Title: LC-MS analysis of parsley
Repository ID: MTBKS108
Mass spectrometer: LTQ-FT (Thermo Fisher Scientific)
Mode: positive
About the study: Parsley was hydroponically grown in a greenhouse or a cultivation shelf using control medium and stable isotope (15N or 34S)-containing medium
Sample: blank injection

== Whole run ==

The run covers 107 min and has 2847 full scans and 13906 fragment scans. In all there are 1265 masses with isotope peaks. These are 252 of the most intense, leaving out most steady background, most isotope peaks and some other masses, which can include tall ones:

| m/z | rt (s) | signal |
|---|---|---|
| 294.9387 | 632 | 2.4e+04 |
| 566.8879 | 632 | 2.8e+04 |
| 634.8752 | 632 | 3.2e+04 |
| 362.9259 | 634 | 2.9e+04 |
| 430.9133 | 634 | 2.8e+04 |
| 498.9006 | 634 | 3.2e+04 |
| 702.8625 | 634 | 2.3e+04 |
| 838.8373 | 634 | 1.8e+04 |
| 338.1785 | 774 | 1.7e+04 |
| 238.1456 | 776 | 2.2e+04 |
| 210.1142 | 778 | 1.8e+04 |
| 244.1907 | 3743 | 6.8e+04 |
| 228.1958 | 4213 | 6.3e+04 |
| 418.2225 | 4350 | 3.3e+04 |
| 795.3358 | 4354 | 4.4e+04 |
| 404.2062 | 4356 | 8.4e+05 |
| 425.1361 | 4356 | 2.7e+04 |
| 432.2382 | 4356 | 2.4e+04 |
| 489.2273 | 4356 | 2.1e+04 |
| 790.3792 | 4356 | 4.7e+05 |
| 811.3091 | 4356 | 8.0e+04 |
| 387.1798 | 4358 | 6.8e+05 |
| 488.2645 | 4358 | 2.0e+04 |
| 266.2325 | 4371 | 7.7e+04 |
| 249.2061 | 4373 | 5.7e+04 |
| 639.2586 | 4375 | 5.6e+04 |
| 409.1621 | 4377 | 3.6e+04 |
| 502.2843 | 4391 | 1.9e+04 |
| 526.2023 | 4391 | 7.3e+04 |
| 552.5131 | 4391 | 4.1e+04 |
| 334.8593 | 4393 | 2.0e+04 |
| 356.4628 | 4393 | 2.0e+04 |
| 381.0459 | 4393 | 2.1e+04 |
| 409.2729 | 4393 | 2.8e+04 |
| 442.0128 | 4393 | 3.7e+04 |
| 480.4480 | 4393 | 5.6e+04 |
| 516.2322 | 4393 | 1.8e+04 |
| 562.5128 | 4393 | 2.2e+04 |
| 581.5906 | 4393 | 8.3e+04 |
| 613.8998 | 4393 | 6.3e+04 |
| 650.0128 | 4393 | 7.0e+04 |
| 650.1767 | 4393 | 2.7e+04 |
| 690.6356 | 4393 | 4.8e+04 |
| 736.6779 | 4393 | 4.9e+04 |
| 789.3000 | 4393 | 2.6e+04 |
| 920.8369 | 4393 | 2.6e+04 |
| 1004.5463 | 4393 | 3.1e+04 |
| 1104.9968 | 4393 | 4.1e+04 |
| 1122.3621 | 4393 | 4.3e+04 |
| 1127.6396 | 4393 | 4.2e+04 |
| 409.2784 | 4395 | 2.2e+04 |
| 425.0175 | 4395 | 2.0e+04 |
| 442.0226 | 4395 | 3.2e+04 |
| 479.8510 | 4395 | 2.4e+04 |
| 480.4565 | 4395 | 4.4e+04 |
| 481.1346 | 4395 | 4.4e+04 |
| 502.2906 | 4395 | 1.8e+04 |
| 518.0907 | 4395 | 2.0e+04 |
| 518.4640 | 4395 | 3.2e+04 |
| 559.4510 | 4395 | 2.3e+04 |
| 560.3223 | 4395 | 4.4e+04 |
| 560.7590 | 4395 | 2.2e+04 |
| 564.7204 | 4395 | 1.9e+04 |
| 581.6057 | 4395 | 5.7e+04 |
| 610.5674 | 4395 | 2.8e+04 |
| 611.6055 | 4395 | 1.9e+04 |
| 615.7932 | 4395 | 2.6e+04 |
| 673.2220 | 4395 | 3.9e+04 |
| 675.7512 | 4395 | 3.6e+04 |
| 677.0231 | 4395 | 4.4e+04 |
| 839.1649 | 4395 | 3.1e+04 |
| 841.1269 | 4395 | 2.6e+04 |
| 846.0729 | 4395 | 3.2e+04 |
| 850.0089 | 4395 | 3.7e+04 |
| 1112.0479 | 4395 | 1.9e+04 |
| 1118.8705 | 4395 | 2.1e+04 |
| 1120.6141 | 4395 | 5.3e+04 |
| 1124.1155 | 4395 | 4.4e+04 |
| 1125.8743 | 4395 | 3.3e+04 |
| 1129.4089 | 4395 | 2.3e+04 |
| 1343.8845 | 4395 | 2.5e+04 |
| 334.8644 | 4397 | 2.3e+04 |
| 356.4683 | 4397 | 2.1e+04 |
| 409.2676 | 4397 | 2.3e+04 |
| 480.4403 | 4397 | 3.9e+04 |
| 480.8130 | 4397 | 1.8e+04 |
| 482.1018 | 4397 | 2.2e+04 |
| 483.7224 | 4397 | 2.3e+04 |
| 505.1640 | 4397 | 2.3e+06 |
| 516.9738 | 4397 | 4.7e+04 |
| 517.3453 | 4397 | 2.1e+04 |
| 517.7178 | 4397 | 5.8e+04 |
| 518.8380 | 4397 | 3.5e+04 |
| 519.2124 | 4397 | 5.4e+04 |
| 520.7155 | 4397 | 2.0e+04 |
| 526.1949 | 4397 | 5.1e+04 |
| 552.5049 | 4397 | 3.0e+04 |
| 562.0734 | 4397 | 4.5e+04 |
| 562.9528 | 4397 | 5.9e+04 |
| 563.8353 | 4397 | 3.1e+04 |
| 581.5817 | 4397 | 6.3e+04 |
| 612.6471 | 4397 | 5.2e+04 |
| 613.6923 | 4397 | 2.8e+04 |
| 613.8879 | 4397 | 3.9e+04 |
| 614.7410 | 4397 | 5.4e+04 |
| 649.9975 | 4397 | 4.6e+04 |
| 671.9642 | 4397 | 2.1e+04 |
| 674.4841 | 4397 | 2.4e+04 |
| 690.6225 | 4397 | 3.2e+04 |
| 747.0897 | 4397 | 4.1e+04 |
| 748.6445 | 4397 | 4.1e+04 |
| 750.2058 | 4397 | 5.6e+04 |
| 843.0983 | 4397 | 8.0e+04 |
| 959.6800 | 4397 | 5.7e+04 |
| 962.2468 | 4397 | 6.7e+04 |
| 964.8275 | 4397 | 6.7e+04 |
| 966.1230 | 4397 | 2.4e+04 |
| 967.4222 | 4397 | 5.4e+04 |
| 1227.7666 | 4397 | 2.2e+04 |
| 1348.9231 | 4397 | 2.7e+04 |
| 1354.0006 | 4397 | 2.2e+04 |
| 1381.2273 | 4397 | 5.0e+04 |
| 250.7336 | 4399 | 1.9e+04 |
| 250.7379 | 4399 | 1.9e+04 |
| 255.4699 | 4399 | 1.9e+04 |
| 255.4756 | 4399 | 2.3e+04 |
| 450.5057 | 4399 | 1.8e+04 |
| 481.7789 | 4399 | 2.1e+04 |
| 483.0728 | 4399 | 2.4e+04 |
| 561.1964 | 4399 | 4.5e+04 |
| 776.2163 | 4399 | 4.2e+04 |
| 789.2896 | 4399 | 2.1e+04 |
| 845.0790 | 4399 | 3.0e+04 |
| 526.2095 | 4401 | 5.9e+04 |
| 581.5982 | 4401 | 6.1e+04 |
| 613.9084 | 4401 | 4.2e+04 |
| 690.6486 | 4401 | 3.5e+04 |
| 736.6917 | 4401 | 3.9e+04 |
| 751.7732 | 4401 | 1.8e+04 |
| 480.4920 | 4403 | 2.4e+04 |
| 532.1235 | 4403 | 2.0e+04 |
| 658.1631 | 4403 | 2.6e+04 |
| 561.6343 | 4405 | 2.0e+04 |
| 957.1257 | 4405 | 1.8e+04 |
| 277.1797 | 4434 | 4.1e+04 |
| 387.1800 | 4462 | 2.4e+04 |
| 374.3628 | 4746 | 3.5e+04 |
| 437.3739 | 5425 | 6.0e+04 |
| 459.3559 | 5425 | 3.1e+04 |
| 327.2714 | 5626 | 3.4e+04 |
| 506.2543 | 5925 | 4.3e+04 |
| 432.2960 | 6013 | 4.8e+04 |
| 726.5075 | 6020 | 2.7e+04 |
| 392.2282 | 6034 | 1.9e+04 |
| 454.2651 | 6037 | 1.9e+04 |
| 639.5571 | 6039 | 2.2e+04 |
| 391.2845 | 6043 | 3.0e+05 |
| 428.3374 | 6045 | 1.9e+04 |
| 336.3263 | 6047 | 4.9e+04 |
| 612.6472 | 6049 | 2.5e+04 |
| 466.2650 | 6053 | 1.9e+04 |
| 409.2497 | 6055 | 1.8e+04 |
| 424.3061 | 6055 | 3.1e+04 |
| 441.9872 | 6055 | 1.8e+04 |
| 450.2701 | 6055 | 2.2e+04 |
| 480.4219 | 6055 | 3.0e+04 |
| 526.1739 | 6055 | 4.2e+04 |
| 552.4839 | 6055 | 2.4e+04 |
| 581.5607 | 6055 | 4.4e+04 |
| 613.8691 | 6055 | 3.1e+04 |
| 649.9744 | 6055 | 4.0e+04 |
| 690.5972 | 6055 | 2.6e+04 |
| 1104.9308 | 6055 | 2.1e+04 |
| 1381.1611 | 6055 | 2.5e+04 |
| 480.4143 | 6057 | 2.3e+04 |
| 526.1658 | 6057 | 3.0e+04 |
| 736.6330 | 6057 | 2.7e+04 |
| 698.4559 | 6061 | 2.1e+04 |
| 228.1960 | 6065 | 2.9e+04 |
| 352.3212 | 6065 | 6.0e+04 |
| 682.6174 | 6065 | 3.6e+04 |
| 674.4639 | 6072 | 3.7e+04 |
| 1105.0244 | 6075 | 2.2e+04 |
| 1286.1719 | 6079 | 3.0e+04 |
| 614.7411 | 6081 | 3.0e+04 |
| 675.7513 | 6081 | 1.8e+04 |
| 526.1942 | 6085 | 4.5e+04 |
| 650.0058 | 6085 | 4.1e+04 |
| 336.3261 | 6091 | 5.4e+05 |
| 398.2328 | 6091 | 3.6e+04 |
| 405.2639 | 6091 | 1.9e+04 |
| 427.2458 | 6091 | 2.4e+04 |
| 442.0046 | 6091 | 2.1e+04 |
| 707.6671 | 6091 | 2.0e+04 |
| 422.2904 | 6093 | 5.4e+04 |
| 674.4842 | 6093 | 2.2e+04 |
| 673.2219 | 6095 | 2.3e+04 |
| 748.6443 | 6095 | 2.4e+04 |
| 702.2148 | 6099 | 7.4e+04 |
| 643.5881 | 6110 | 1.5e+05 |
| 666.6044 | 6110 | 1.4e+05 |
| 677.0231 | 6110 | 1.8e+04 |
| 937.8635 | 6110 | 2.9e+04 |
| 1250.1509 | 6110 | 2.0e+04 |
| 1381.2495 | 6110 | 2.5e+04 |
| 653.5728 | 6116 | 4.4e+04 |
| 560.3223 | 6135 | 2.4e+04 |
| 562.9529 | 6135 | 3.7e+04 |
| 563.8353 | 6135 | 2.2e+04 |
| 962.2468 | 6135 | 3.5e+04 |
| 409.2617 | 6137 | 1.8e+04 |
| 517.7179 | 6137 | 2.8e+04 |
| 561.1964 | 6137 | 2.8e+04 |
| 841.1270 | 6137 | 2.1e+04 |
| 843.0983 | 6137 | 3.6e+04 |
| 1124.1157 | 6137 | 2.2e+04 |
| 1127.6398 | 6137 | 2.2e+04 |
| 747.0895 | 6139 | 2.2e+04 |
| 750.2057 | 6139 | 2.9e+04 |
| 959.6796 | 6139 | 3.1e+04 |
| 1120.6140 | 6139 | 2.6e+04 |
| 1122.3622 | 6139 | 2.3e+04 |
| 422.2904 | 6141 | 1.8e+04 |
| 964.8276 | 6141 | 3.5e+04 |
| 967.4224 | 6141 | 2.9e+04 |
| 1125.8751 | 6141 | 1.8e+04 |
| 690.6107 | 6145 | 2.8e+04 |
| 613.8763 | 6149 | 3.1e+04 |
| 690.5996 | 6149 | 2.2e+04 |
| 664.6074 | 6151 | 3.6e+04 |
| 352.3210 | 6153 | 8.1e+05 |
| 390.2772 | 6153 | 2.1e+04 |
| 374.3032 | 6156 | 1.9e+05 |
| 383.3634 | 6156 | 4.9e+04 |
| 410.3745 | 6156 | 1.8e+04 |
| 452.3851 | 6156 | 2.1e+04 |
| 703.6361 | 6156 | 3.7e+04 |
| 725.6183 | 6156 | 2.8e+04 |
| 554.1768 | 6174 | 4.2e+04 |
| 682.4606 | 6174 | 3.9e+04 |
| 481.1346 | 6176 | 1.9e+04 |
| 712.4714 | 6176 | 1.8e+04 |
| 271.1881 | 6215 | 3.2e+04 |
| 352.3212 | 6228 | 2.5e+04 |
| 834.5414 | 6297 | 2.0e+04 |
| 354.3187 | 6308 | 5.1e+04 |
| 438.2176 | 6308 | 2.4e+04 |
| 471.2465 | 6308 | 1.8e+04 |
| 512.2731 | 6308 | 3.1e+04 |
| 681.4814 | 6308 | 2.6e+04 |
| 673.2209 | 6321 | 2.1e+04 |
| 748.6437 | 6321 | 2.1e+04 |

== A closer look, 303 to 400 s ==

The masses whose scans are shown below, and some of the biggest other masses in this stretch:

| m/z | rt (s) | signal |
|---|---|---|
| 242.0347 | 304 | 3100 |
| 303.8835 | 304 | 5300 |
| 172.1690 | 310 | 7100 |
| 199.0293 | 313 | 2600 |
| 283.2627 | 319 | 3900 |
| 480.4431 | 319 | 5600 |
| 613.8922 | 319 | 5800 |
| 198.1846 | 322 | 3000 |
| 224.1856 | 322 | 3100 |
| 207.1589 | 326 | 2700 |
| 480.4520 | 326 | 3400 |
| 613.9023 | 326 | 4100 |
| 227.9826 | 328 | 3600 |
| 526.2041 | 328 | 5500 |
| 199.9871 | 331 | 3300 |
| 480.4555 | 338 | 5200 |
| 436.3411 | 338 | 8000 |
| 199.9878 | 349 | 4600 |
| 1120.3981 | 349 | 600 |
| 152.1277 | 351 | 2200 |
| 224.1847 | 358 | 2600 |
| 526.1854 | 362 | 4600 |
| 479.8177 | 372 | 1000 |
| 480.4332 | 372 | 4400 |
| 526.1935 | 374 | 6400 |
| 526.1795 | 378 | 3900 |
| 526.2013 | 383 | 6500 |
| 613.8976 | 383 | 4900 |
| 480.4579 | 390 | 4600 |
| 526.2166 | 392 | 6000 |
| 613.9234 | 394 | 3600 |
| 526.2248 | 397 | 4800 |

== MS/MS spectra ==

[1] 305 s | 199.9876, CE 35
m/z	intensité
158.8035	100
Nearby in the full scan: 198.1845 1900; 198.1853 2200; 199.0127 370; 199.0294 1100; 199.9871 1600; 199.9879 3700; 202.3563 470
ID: Likely inorganic or metal-containing ion. Confidence 0.65.

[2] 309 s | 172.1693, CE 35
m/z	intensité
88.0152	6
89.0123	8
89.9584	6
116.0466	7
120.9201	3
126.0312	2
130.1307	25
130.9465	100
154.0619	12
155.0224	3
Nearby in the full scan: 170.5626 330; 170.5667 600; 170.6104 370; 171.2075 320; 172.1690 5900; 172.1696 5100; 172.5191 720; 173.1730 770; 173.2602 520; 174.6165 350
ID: Best ion formula, uncertain: C10H22NO+. This scan alone may not settle the call. Much of the strong signal is not assigned to this ion. The spectrum may be mixed.

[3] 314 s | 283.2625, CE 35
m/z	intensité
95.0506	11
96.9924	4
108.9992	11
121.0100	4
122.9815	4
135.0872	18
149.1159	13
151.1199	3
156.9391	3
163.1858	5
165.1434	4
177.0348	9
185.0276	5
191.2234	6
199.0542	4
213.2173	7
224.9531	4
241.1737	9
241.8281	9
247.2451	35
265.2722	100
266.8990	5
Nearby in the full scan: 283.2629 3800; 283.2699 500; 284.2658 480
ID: Best ion formula, uncertain: C18H35O2+. This scan alone may not settle the call. Much of the strong signal is not assigned to this ion.

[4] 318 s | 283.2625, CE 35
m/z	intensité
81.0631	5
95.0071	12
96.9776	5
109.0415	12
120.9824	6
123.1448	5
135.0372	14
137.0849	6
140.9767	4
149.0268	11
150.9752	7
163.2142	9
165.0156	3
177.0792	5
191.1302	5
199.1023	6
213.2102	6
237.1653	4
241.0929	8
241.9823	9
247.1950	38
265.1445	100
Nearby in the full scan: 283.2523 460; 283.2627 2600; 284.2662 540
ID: Best ion formula, uncertain: C18H35O2+. This scan alone may not settle the call. Much of the strong signal is not assigned to this ion.

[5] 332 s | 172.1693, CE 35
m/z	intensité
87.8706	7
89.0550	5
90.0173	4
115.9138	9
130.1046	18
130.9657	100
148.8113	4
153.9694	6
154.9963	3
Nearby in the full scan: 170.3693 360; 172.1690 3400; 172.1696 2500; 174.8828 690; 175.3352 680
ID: Best ion formula, uncertain: C10H22NO+. Much of the strong signal is not assigned to this ion.

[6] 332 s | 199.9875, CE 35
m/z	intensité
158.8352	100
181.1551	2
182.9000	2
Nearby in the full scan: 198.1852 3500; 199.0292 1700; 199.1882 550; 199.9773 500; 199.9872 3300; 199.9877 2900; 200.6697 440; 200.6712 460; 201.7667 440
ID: Likely inorganic or metal-containing ion. This scan alone may not settle the call. Confidence 0.78. The spectrum may be mixed.

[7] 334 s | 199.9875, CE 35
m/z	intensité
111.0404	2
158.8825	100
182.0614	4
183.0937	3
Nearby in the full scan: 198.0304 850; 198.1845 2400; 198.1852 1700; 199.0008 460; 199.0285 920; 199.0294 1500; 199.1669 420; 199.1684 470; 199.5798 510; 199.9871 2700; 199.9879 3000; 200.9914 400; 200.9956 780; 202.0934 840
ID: Likely inorganic or metal-containing ion. This scan alone may not settle the call. Confidence 0.78. The spectrum may be mixed.

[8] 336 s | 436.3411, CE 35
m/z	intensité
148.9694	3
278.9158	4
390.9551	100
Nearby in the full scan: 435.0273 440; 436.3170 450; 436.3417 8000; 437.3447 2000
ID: Best ion formula, uncertain: C26H46NO4+. This scan alone may not settle the call. Much of the strong signal is not assigned to this ion.

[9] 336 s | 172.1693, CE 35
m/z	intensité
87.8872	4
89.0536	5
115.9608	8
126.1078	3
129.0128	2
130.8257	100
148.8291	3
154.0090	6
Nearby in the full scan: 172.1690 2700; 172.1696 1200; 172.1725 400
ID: Best ion formula, uncertain: C10H22NO+. Much of the strong signal is not assigned to this ion.

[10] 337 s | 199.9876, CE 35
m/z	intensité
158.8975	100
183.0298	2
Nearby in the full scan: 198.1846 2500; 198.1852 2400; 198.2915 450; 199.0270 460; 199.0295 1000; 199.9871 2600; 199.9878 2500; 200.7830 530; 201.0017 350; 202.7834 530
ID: Likely inorganic or metal-containing ion. This scan alone may not settle the call. Confidence 0.78. The spectrum may be mixed.

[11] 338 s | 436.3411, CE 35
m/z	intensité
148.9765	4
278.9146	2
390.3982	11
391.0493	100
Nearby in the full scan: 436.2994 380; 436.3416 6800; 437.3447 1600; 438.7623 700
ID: Best ion formula, uncertain: C26H46NO4+. This scan alone may not settle the call. Much of the strong signal is not assigned to this ion.

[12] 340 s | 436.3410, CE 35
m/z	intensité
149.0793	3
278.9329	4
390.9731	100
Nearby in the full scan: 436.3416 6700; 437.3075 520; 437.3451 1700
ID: Best ion formula, uncertain: C26H46NO4+. This scan alone may not settle the call. Much of the strong signal is not assigned to this ion.

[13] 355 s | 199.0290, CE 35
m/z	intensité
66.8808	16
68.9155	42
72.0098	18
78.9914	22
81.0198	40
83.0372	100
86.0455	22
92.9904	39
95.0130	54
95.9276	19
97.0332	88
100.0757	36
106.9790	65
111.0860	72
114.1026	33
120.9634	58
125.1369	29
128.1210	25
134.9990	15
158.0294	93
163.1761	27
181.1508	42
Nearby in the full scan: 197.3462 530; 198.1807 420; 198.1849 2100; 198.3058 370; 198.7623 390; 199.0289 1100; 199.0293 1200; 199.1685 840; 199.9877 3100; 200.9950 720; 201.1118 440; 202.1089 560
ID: No formula scored well. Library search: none. The spectrum may be mixed.

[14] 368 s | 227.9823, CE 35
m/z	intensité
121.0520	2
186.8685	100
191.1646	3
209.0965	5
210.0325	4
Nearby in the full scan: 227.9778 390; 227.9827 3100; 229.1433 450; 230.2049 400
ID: Likely inorganic or metal-containing ion. This scan alone may not settle the call. Confidence 0.78.

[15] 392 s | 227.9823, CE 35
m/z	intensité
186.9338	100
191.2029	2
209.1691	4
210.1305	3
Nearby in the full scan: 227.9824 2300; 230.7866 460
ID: Likely inorganic or metal-containing ion. This scan alone may not settle the call. Confidence 0.78.

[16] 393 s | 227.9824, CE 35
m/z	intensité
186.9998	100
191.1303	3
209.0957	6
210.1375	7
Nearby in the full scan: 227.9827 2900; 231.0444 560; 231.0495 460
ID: Likely inorganic or metal-containing ion. This scan alone may not settle the call. Confidence 0.78.

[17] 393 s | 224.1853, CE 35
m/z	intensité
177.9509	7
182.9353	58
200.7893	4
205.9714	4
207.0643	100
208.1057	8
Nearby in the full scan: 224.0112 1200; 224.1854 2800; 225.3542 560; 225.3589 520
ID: Best ion formula, uncertain: C10H26NO4+. This ion alone may not settle the call. Much of the strong signal is not assigned to this ion.

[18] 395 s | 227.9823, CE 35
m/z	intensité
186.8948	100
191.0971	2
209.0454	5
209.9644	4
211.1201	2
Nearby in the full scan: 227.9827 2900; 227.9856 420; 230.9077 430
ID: Likely inorganic or metal-containing ion. This scan alone may not settle the call. Confidence 0.78.

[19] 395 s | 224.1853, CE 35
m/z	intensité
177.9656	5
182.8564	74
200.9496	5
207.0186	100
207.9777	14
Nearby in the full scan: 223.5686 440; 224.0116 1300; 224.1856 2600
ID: Best ion formula, uncertain: C10H26NO4+. This ion alone may not settle the call. Much of the strong signal is not assigned to this ion.

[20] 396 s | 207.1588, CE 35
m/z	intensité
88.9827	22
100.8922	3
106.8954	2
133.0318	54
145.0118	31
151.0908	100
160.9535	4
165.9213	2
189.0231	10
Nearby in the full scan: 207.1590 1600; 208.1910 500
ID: Best ion formula, uncertain: C10H23O4+. This scan alone may not settle the call. Much of the strong signal is not assigned to this ion.

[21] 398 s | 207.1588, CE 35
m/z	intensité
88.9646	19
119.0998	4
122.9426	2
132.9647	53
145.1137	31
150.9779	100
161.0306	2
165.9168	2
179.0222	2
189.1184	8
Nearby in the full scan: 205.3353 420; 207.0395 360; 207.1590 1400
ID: Best ion formula, uncertain: C10H23O4+. This scan alone may not settle the call. Much of the strong signal is not assigned to this ion.

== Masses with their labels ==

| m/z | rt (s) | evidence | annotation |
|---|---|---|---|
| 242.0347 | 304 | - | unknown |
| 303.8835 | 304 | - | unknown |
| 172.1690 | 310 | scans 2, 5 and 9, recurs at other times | tentatively C10H22NO+ (the spectrum may be mixed) (perhaps background, or a peak's tail) |
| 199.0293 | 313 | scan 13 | unknown |
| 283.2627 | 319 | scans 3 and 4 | tentatively C18H35O2+ (the spectrum may be mixed) |
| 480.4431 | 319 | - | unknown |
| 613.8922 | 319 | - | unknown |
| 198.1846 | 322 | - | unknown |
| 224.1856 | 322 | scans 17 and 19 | tentatively C10H26NO4+ (the spectrum may be mixed) |
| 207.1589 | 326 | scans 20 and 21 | tentatively C10H23O4+ (the spectrum may be mixed) |
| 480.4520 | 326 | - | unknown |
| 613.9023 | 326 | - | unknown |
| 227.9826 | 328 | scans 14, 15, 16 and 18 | probably an inorganic or metal-containing ion |
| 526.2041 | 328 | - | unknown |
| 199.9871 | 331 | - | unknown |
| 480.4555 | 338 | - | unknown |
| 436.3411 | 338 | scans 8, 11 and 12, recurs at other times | tentatively C26H46NO4+ (the spectrum may be mixed) (perhaps background, or a peak's tail) |
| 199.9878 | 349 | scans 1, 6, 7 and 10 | probably an inorganic or metal-containing ion |
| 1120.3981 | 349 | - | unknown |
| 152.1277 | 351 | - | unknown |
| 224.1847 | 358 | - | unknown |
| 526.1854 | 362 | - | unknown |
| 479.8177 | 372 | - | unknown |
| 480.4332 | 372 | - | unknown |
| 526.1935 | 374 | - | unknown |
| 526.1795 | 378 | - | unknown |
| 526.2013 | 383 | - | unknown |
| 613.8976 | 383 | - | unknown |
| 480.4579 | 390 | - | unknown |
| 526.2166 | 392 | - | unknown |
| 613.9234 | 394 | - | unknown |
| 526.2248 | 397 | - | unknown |